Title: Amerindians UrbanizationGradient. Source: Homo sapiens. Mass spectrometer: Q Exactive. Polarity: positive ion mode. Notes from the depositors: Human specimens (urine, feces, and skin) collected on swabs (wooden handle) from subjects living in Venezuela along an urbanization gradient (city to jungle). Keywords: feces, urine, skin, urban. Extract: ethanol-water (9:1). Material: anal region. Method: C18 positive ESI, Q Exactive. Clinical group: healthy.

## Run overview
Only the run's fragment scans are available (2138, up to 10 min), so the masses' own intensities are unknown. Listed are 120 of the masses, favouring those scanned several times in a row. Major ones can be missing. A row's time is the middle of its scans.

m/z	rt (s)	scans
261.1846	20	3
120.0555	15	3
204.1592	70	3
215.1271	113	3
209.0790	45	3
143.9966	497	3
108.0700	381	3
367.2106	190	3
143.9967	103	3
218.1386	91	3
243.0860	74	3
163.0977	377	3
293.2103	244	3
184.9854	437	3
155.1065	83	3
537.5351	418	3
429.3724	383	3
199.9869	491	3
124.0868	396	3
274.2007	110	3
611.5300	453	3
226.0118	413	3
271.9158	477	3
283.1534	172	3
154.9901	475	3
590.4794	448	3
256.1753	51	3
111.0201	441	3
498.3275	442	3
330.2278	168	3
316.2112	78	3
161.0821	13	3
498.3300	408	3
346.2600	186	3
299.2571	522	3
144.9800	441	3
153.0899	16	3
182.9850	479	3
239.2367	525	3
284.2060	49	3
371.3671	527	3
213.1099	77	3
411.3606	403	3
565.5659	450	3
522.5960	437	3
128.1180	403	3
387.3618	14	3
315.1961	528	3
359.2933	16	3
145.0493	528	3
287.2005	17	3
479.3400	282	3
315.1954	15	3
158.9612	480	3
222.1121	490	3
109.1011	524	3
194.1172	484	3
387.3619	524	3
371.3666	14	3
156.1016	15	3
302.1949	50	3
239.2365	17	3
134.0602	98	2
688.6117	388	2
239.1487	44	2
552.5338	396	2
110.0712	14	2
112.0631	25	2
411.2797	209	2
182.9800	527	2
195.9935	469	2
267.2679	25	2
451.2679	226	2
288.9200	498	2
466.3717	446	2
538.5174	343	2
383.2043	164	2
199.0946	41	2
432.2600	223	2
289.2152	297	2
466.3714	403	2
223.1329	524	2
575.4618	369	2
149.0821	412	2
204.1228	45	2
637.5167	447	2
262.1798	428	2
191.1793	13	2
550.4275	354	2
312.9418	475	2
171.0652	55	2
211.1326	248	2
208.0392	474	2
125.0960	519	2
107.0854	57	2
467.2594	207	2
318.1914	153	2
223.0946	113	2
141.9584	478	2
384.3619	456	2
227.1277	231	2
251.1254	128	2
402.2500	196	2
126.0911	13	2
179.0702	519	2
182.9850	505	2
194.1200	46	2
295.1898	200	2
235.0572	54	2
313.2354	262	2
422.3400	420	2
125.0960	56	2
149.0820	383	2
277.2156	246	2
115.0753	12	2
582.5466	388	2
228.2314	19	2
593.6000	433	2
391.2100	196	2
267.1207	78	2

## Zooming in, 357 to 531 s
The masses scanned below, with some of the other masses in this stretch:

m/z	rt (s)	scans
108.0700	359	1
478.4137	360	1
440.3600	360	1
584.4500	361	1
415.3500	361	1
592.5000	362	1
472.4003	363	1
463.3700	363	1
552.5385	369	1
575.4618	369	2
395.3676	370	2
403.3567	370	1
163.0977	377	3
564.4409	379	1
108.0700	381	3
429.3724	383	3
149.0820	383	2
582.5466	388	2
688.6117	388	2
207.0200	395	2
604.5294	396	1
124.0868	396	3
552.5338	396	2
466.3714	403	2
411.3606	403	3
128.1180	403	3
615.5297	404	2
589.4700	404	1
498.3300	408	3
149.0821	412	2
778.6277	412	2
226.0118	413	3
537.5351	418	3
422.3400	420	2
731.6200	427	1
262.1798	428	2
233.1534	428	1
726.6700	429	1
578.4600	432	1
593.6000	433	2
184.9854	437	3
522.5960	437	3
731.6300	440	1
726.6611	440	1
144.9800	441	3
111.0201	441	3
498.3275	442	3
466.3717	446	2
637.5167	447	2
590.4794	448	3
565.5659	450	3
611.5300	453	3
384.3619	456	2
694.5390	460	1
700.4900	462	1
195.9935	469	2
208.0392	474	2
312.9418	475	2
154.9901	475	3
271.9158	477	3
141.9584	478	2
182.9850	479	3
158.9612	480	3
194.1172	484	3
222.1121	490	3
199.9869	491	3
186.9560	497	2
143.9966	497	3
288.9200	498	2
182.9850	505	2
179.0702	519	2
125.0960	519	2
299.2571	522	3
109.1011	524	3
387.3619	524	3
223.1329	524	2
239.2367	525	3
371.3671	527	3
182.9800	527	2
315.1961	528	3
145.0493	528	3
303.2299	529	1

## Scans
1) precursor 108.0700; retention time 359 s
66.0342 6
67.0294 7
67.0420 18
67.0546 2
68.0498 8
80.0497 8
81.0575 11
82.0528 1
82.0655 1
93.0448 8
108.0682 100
Fragments with one fitting formula: 93.0448 C5H5N2+, 80.0497 C5H6N+, 68.0498 C4H6N+, 67.0546 C5H7+, 67.0294 C3H3N2+, 66.0342 C4H4N+. No formula scored well. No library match.

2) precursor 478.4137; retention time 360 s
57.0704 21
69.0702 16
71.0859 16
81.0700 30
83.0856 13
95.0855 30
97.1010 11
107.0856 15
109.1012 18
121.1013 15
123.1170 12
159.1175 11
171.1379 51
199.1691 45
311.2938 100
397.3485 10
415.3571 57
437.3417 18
C26H56NO6+; most likely C26H52O6 as [M+NH4]+. No structure assigned. Confidence 0.94.
Annotated peaks: 199.1691 = C12H23O2+; 171.1379 = C10H19O2+; 159.1175 = C12H15+; 123.1170 = C9H15+; 109.1012 = C8H13+; 107.0856 = C8H11+; 97.1010 = C7H13+; 95.0855 = C7H11+; 83.0856 = C6H11+; 81.0700 = C6H9+; 71.0859 = C5H11+; 69.0702 = C5H9+; 57.0704 = C4H9+
Chance of each structure for C26H52O6 [M+NH4]+: 2-[2-[2-(2-octoxyethoxy)ethoxy]ethoxy]ethyl decanoate, CCCCCCCCCC(=O)OCCOCCOCCOCCOCCCCCCCC: 0.07; 2-[2-[2-(2-hydroxyethoxy)ethoxy]ethoxy]ethyl octadecanoate, CCCCCCCCCCCCCCCCCC(=O)OCCOCCOCCOCCO: 0.06; 2-[2-[2-(2-decoxyethoxy)ethoxy]ethoxy]ethyl octanoate, CCCCCCCCCCOCCOCCOCCOCCOC(=O)CCCCCCC: 0.04; other: 0.83

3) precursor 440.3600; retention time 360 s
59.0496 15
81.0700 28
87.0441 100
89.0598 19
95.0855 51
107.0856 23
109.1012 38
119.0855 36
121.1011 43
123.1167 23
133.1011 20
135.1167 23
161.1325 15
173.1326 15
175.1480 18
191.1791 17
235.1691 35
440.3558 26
Fragments with one fitting formula: 173.1326 C13H17+, 161.1325 C12H17+, 135.1167 C10H15+, 123.1167 C9H15+, 119.0855 C9H11+, 109.1012 C8H13+, 107.0856 C8H11+, 95.0855 C7H11+, 89.0598 C4H9O2+, 87.0441 C4H7O2+, 81.0700 C6H9+, 59.0496 C3H7O+. No formula scored well. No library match.

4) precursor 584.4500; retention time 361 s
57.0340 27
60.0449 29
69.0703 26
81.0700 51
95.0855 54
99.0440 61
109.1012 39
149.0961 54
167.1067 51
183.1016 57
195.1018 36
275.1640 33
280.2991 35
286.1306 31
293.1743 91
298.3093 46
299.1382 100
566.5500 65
Best ion formula, uncertain: C33H62NO7+. Confidence 0.56.
Annotated peaks: 299.1382 = C14H21NO6+•; 298.3093 = C19H40NO+; 293.1743 = C17H25O4+; 280.2991 = C19H38N+; 275.1640 = C17H23O3+; 195.1018 = C11H15O3+; 183.1016 = C10H15O3+; 167.1067 = C10H15O2+; 149.0961 = C10H13O+; 109.1012 = C8H13+; 99.0440 = C5H7O2+; 95.0855 = C7H11+; 81.0700 = C6H9+; 69.0703 = C5H9+; 57.0340 = C3H5O+

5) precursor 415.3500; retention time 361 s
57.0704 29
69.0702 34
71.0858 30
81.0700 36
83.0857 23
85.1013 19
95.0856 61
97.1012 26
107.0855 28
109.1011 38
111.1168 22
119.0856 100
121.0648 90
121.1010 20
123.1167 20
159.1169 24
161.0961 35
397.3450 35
Fragments with one fitting formula: 159.1169 C12H15+, 123.1167 C9H15+, 119.0856 C9H11+, 111.1168 C8H15+, 109.1011 C8H13+, 107.0855 C8H11+, 97.1012 C7H13+, 95.0856 C7H11+, 85.1013 C6H13+, 83.0857 C6H11+, 81.0700 C6H9+, 71.0858 C5H11+, 69.0702 C5H9+, 57.0704 C4H9+. Ranked ion formulas (unconfirmed): C23H47N2O4+ 0.26. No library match.

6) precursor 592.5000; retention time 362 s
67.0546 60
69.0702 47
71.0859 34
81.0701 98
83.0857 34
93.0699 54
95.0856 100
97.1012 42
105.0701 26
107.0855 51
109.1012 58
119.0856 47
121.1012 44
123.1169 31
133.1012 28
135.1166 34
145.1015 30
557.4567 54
Fragments with one fitting formula: 145.1015 C11H13+, 135.1166 C10H15+, 123.1169 C9H15+, 119.0856 C9H11+, 109.1012 C8H13+, 107.0855 C8H11+, 105.0701 C8H9+, 97.1012 C7H13+, 95.0856 C7H11+, 93.0699 C7H9+, 83.0857 C6H11+, 81.0701 C6H9+, 71.0859 C5H11+, 69.0702 C5H9+, 67.0546 C5H7+. No formula scored well. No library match.

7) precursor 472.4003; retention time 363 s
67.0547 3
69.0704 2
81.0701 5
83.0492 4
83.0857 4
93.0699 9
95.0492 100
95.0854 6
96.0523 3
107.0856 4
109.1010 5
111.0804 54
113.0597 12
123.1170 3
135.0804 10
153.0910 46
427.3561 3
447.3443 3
Best ion formula, uncertain: C27H54NO5+. This scan alone may not settle the call. Confidence 0.72.
Annotated peaks: 153.0910 = C9H13O2+; 135.0804 = C9H11O+; 113.0597 = C6H9O2+; 111.0804 = C7H11O+; 109.1010 = C8H13+; 95.0854 = C7H11+; 95.0492 = C6H7O+; 93.0699 = C7H9+; 83.0492 = C5H7O+; 81.0701 = C6H9+

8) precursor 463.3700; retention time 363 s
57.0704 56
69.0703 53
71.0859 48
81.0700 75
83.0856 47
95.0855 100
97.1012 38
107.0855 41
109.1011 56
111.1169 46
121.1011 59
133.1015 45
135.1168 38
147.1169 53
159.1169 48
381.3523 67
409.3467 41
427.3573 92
Fragments with one fitting formula: 159.1169 C12H15+, 147.1169 C11H15+, 135.1168 C10H15+, 111.1169 C8H15+, 109.1011 C8H13+, 107.0855 C8H11+, 97.1012 C7H13+, 95.0855 C7H11+, 83.0856 C6H11+, 81.0700 C6H9+, 71.0859 C5H11+, 69.0703 C5H9+, 57.0704 C4H9+. Ranked ion formulas (unconfirmed): C29H52O2P+ 0.21. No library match.

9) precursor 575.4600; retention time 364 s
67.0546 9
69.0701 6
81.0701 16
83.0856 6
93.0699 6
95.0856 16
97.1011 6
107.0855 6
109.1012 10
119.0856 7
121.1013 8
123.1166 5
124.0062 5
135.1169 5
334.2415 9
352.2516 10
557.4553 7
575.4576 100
Fragments with one fitting formula: 135.1169 C10H15+, 123.1166 C9H15+, 119.0856 C9H11+, 109.1012 C8H13+, 107.0855 C8H11+, 97.1011 C7H13+, 95.0856 C7H11+, 93.0699 C7H9+, 83.0856 C6H11+, 81.0701 C6H9+, 69.0701 C5H9+, 67.0546 C5H7+. No formula scored well. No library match.

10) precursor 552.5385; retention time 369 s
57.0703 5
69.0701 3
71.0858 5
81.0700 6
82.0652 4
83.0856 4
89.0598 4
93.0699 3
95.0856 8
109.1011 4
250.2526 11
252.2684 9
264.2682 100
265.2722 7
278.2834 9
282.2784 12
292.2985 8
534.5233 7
C35H70NO3+; most likely C35H69NO3 as [M+H]+. No structure assigned. Confidence 0.96.
Annotated peaks: 534.5233 = C35H68NO2+ loss of H2O; 292.2985 = C20H38N+; 282.2784 = C18H36NO+; 278.2834 = C19H36N+; 264.2682 = C18H34N+; 252.2684 = C17H34N+; 250.2526 = C17H32N+; 109.1011 = C8H13+; 95.0856 = C7H11+; 82.0652 = C5H8N+; 81.0700 = C6H9+; 71.0858 = C5H11+; 57.0703 = C4H9+

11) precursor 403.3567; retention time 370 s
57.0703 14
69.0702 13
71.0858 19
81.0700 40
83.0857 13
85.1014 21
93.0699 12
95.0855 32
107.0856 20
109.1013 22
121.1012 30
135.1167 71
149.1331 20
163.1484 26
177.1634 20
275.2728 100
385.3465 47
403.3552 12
Ion formula C27H47O2+; adduct and structure open. Confidence 0.98.
Annotated peaks: 403.3552 = precursor; 385.3465 = C27H45O+ loss of H2O; 275.2728 = C20H35+ loss of C7H12O2; 177.1634 = C13H21+; 163.1484 = C12H19+; 149.1331 = C11H17+; 135.1167 = C10H15+; 109.1013 = C8H13+; 107.0856 = C8H11+; 95.0855 = C7H11+; 93.0699 = C7H9+; 85.1014 = C6H13+; 83.0857 = C6H11+; 81.0700 = C6H9+; 71.0858 = C5H11+; 69.0702 = C5H9+; 57.0703 = C4H9+

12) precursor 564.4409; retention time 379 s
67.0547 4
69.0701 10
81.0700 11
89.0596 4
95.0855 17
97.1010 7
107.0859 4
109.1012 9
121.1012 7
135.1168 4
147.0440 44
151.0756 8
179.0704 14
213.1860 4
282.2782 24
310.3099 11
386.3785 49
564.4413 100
Ranked ion formulas (unconfirmed): C37H58NO3+ 0.65. Under C37H58NO3+: fragments: 386.3785 C27H48N+, 310.3099 C20H40NO+, 282.2782 C18H36NO+, 213.1860 C13H25O2+, 179.0704 C10H11O3+, 151.0756 C9H11O2+, 147.0440 C9H7O2+, 135.1168 C10H15+, 109.1012 C8H13+, 107.0859 C8H11+, 97.1010 C7H13+, 95.0855 C7H11+, 81.0700 C6H9+, 69.0701 C5H9+, 67.0547 C5H7+. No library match.

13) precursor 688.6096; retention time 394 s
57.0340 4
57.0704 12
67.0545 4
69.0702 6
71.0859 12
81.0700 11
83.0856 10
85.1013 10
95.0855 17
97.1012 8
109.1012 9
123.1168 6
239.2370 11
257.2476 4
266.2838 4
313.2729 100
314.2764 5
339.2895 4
C40H82NO7+; most likely C40H78O7 as [M+NH4]+. No structure assigned. Confidence 0.91.
Annotated peaks: 313.2729 = C19H37O3+; 257.2476 = C16H33O2+; 239.2370 = C16H31O+; 123.1168 = C9H15+; 109.1012 = C8H13+; 97.1012 = C7H13+; 95.0855 = C7H11+; 85.1013 = C6H13+; 83.0856 = C6H11+; 81.0700 = C6H9+; 71.0859 = C5H11+; 69.0702 = C5H9+; 67.0545 = C5H7+; 57.0704 = C4H9+; 57.0340 = C3H5O+
Chance of each structure for C40H78O7 [M+NH4]+: CCCCCCCCCCCCCCCCCC(=O)OCC(O)COCC(O)COC(=O)CCCCCCCCCCCCCCC (in silico): 0.06; CCCCCCCCCCCCCCCCCC(=O)OCC(COC(=O)CCCCCCCCCCCCCCC)OCC(O)CO: 0.04; CCCCCCCCCCCCCCCCCC(=O)OCC(CO)OC(CO)COC(=O)CCCCCCCCCCCCCCC: 0.04; other: 0.86

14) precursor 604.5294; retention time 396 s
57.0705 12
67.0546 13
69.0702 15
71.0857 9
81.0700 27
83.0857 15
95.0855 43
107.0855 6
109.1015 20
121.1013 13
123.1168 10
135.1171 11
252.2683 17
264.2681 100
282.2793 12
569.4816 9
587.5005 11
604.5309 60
Best ion formula, uncertain: C38H70NO4+. Confidence 0.65.
Annotated peaks: 604.5309 = precursor; 587.5005 = C38H67O4+ loss of NH3; 282.2793 = C18H36NO+; 264.2681 = C18H34N+; 252.2683 = C17H34N+; 135.1171 = C10H15+; 123.1168 = C9H15+; 109.1015 = C8H13+; 107.0855 = C8H11+; 95.0855 = C7H11+; 83.0857 = C6H11+; 81.0700 = C6H9+; 71.0857 = C5H11+; 69.0702 = C5H9+; 67.0546 = C5H7+; 57.0705 = C4H9+

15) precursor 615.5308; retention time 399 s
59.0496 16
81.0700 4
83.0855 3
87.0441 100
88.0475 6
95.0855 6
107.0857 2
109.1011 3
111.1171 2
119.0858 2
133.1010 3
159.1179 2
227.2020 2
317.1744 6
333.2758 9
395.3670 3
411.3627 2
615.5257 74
Fragments with one fitting formula: 95.0855 C7H11+, 87.0441 C4H7O2+, 59.0496 C3H7O+. Ranked ion formulas (unconfirmed): C35H71N2O6+ 0.44; C40H71O4+ 0.12. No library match.

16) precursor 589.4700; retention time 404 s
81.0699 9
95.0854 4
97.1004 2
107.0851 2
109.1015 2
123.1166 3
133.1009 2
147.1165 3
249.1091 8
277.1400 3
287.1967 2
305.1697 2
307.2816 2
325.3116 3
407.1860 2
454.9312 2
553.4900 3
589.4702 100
Fragments with one fitting formula: 147.1165 C11H15+, 123.1166 C9H15+, 109.1015 C8H13+, 107.0851 C8H11+, 97.1004 C7H13+, 95.0854 C7H11+, 81.0699 C6H9+. No formula scored well. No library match.

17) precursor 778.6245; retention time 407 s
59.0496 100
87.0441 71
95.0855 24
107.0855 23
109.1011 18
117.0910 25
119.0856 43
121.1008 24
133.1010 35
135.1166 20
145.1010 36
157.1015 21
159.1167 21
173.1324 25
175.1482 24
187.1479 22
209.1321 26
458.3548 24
Fragments with one fitting formula: 173.1324 C13H17+, 159.1167 C12H15+, 157.1015 C12H13+, 145.1010 C11H13+, 135.1166 C10H15+, 119.0856 C9H11+, 109.1011 C8H13+, 107.0855 C8H11+, 95.0855 C7H11+, 87.0441 C4H7O2+, 59.0496 C3H7O+. No formula scored well. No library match.

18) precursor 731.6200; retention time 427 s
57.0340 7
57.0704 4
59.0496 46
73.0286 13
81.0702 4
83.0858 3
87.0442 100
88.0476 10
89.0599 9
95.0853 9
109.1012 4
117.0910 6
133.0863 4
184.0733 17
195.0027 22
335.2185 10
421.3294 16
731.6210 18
Fragments with one fitting formula: 95.0853 C7H11+, 89.0599 C4H9O2+, 87.0442 C4H7O2+, 73.0286 C3H5O2+, 59.0496 C3H7O+, 57.0340 C3H5O+. No formula scored well. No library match.

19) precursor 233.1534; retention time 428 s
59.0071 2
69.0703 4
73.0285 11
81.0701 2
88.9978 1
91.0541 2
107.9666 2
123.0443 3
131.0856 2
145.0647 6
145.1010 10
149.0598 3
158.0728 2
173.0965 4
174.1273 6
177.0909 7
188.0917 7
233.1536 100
C15H21O2+; most likely C15H20O2 as [M+H]+. No structure assigned. Confidence 0.70.
Annotated peaks: 233.1536 = precursor; 177.0909 = C11H13O2+ loss of C4H8; 173.0965 = C12H13O+ loss of C3H8O; 158.0728 = C11H10O+•; 149.0598 = C9H9O2+ loss of C6H12; 145.1010 = C11H13+ loss of C4H8O2; 145.0647 = C10H9O+ loss of C5H12O; 131.0856 = C10H11+ loss of C5H10O2; 123.0443 = C7H7O2+ loss of C8H14; 91.0541 = C7H7+ loss of C8H14O2; 81.0701 = C6H9+ loss of C9H12O2; 73.0285 = C3H5O2+ loss of C12H16; 69.0703 = C5H9+ loss of C10H12O2
Chance of each structure for C15H20O2 [M+H]+: Nootkatin, CC(C)=CCc1ccc(O)c(=O)cc1C(C)C: 0.16; other: 0.84

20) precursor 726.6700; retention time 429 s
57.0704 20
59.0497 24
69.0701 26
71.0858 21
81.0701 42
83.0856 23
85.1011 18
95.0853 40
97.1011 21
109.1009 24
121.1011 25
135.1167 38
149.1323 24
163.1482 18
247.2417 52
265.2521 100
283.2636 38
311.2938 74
Fragments with one fitting formula: 163.1482 C12H19+, 149.1323 C11H17+, 135.1167 C10H15+, 109.1009 C8H13+, 97.1011 C7H13+, 95.0853 C7H11+, 85.1011 C6H13+, 83.0856 C6H11+, 81.0701 C6H9+, 71.0858 C5H11+, 69.0701 C5H9+, 59.0497 C3H7O+, 57.0704 C4H9+. Ranked ion formulas (unconfirmed): C43H88N3O5+ 0.23. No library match.

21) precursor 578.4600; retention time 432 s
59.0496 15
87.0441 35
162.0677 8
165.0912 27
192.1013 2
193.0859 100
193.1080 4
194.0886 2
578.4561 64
Fragments with one fitting formula: 87.0441 C4H7O2+, 59.0496 C3H7O+. Ranked ion formulas (unconfirmed): C31H64NO8+ 0.34. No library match.

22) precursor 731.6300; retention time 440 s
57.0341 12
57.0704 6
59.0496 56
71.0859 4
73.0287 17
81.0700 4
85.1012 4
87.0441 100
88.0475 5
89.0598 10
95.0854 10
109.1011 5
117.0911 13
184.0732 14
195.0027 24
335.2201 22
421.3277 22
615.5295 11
Fragments with one fitting formula: 95.0854 C7H11+, 89.0598 C4H9O2+, 87.0441 C4H7O2+, 73.0287 C3H5O2+, 59.0496 C3H7O+, 57.0704 C4H9+, 57.0341 C3H5O+. No formula scored well. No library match.

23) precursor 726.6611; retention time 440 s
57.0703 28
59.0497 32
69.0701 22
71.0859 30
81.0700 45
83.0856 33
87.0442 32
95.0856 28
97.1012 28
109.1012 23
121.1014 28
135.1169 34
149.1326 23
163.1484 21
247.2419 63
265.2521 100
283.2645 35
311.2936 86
Ranked ion formulas (unconfirmed): C44H88NO6+ 0.83. Top candidate: [M+NH4]+ of C44H84O6. Under C44H88NO6+: assigned product ions: 311.2936 C20H39O2+, 283.2645 C18H35O2+, 265.2521 C18H33O+, 247.2419 C18H31+, 163.1484 C12H19+, 149.1326 C11H17+, 135.1169 C10H15+, 109.1012 C8H13+, 97.1012 C7H13+, 95.0856 C7H11+, 87.0442 C4H7O2+, 83.0856 C6H11+, 81.0700 C6H9+, 71.0859 C5H11+, 69.0701 C5H9+, 59.0497 C3H7O+, 57.0703 C4H9+. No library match.

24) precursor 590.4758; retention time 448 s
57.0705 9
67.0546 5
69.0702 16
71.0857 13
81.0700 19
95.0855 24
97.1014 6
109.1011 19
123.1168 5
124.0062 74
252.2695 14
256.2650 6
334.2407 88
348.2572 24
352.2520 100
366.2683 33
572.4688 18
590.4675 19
C33H68NO5S+; most likely C33H67NO5S as [M+H]+. No structure assigned. Confidence 0.97. Class: Fatty Acyls.
Annotated peaks: 572.4688 = C33H66NO4S+ loss of H2O; 366.2683 = C18H40NO4S+; 352.2520 = C17H38NO4S+; 348.2572 = C18H38NO3S+; 334.2407 = C17H36NO3S+; 256.2650 = C16H34NO+; 252.2695 = C17H34N+; 124.0062 = C2H6NO3S+; 123.1168 = C9H15+; 109.1011 = C8H13+; 97.1014 = C7H13+; 95.0855 = C7H11+; 81.0700 = C6H9+; 71.0857 = C5H11+; 69.0702 = C5H9+; 67.0546 = C5H7+; 57.0705 = C4H9+
Chance of each structure for C33H67NO5S [M+H]+: 2-(hexadecanoylamino)-3-hydroxyheptadecane-1-sulfonic acid, CCCCCCCCCCCCCCCC(=O)NC(CS(=O)(=O)O)C(O)CCCCCCCCCCCCCC: 0.13; CC(C)CCCCCCCCCCCCC(=O)NC(CS(=O)(=O)O)C(O)CCCCCCCCCCCC(C)C (in silico): 0.03; other: 0.84

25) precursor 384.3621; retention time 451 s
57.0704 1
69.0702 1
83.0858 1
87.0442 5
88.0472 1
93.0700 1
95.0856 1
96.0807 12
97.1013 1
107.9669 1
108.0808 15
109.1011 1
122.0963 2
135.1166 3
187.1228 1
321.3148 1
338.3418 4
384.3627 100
C27H46N+; most likely C27H45N as [M+H]+. No structure assigned. Confidence 0.93.
Annotated peaks: 384.3627 = precursor; 135.1166 = C10H15+; 122.0963 = C8H12N+; 109.1011 = C8H13+; 108.0808 = C7H10N+; 97.1013 = C7H13+; 96.0807 = C6H10N+; 95.0856 = C7H11+; 93.0700 = C7H9+; 83.0858 = C6H11+; 69.0702 = C5H9+; 57.0704 = C4H9+
Chance of each structure for C27H45N [M+H]+: CC(C)CCCC(C)C1CCC2C3CCC4=CC(=N)CCC4(C)C3CCC12C (in silico): 0.17; other: 0.83

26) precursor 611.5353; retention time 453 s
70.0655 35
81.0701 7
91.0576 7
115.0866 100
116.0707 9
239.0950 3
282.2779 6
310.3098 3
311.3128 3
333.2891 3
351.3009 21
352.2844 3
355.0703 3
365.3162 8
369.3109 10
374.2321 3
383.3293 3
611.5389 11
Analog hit: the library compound | CCCCCCCCCCCCCCC(=O)OC(CCCCCCC)CCCCCCC(=O)NC(CCCN)C(=O)O | [M+H]+ | delta +14.0157 | +CH2. That gives C36H70N2O5 ([M+H]+). The scaffold is a hypothesis.
Annotated peaks: 611.5389 = precursor; 383.3293 = C22H43N2O3+; 369.3109 = C21H41N2O3+; 365.3162 = C22H41N2O2+; 352.2844 = C21H38NO3+; 351.3009 = C21H39N2O2+; 333.2891 = C21H37N2O+; 116.0707 = C5H10NO2+; 115.0866 = C5H11N2O+; 70.0655 = C4H8N+

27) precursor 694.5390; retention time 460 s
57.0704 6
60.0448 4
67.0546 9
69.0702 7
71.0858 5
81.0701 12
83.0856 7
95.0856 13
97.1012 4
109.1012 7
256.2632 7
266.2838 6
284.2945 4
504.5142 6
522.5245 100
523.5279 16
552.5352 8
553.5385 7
Fragments with one fitting formula: 109.1012 C8H13+, 95.0856 C7H11+, 83.0856 C6H11+, 81.0701 C6H9+, 69.0702 C5H9+, 67.0546 C5H7+, 57.0704 C4H9+. No formula scored well. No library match.

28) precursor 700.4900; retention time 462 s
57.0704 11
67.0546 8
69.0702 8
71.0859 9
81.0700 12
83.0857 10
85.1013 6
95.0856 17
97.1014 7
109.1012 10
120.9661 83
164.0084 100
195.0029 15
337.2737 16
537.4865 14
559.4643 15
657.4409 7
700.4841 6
C36H72NNaO8P+; most likely C36H72NO8P as [M+Na]+. No structure assigned. Confidence 0.95.
Annotated peaks: 700.4841 = precursor; 337.2737 = C21H37O3+; 195.0029 = C3H9NaO6P+; 164.0084 = C2H8NNaO4P+; 109.1012 = C8H13+; 97.1014 = C7H13+; 95.0856 = C7H11+; 85.1013 = C6H13+; 83.0857 = C6H11+; 81.0700 = C6H9+; 71.0859 = C5H11+; 69.0702 = C5H9+; 67.0546 = C5H7+; 57.0704 = C4H9+

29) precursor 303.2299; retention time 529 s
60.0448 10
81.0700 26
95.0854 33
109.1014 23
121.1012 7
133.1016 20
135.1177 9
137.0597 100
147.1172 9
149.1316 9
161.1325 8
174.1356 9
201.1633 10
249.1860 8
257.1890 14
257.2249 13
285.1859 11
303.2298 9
Best ion formula, uncertain: C20H31O2+. Confidence 0.78.
Annotated peaks: 303.2298 = precursor; 257.2249 = C19H29+ loss of CH2O2; 257.1890 = C18H25O+ loss of C2H6O; 249.1860 = C16H25O2+ loss of C4H6; 201.1633 = C15H21+ loss of C5H10O2; 161.1325 = C12H17+ loss of C8H14O2; 149.1316 = C11H17+ loss of C9H14O2; 147.1172 = C11H15+ loss of C9H16O2; 137.0597 = C8H9O2+ loss of C12H22; 135.1177 = C10H15+ loss of C10H16O2; 109.1014 = C8H13+ loss of C12H18O2; 95.0854 = C7H11+; 81.0700 = C6H9+

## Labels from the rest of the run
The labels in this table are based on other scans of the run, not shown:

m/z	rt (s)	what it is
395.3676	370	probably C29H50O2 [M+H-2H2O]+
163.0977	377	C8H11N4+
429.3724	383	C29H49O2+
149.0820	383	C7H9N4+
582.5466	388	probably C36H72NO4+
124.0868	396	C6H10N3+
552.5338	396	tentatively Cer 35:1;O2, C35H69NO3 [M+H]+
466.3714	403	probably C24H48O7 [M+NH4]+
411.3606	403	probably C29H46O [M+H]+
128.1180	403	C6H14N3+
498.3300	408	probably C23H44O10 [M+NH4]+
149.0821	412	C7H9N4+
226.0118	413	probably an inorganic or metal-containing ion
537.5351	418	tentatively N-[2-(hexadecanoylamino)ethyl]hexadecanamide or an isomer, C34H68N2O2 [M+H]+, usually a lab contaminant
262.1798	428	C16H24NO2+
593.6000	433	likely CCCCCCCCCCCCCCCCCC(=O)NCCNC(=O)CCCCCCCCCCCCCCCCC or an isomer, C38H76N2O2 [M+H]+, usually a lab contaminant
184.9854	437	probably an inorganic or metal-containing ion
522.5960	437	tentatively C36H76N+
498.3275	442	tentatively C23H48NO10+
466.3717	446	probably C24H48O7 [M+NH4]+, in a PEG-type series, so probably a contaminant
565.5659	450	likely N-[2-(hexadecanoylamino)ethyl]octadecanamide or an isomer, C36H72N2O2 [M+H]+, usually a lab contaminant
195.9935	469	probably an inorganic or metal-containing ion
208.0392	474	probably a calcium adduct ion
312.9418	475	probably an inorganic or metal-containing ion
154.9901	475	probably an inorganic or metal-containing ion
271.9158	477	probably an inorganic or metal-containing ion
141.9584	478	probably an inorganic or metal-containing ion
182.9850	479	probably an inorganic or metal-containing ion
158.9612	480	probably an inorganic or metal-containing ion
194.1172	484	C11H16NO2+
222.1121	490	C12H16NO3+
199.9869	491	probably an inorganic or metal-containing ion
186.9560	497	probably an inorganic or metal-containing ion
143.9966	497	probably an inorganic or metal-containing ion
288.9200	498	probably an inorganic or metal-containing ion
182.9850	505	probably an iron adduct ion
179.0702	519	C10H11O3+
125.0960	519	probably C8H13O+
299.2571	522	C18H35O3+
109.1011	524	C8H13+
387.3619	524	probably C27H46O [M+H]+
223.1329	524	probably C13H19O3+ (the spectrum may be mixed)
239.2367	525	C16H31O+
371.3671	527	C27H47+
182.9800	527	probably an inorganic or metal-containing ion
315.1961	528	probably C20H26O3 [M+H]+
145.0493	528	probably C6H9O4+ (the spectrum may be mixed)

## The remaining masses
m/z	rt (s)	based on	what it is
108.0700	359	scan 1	no label
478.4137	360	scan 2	probably C26H52O6 [M+NH4]+
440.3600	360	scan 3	no label
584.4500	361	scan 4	tentatively C33H62NO7+
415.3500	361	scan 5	no label
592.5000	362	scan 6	no label
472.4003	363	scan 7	tentatively C27H54NO5+
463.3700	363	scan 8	no label
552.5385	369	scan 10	probably C35H69NO3 [M+H]+
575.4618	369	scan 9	no label
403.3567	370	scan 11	C27H47O2+
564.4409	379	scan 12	no label
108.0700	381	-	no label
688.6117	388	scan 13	probably C40H78O7 [M+NH4]+
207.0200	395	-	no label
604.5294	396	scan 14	tentatively C38H70NO4+
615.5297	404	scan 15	no label
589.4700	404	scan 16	no label
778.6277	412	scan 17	no label
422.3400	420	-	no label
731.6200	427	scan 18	no label
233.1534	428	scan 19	probably C15H20O2 [M+H]+
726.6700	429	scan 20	no label
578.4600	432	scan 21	no label
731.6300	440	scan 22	no label
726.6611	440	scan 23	no label
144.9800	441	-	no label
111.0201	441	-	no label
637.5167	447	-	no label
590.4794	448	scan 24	probably C33H67NO5S [M+H]+
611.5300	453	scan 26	probably C36H70N2O5 [M+H]+
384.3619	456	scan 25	probably C27H45N [M+H]+
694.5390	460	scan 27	no label
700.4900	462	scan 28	probably C36H72NO8P [M+Na]+
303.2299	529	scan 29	tentatively C20H31O2+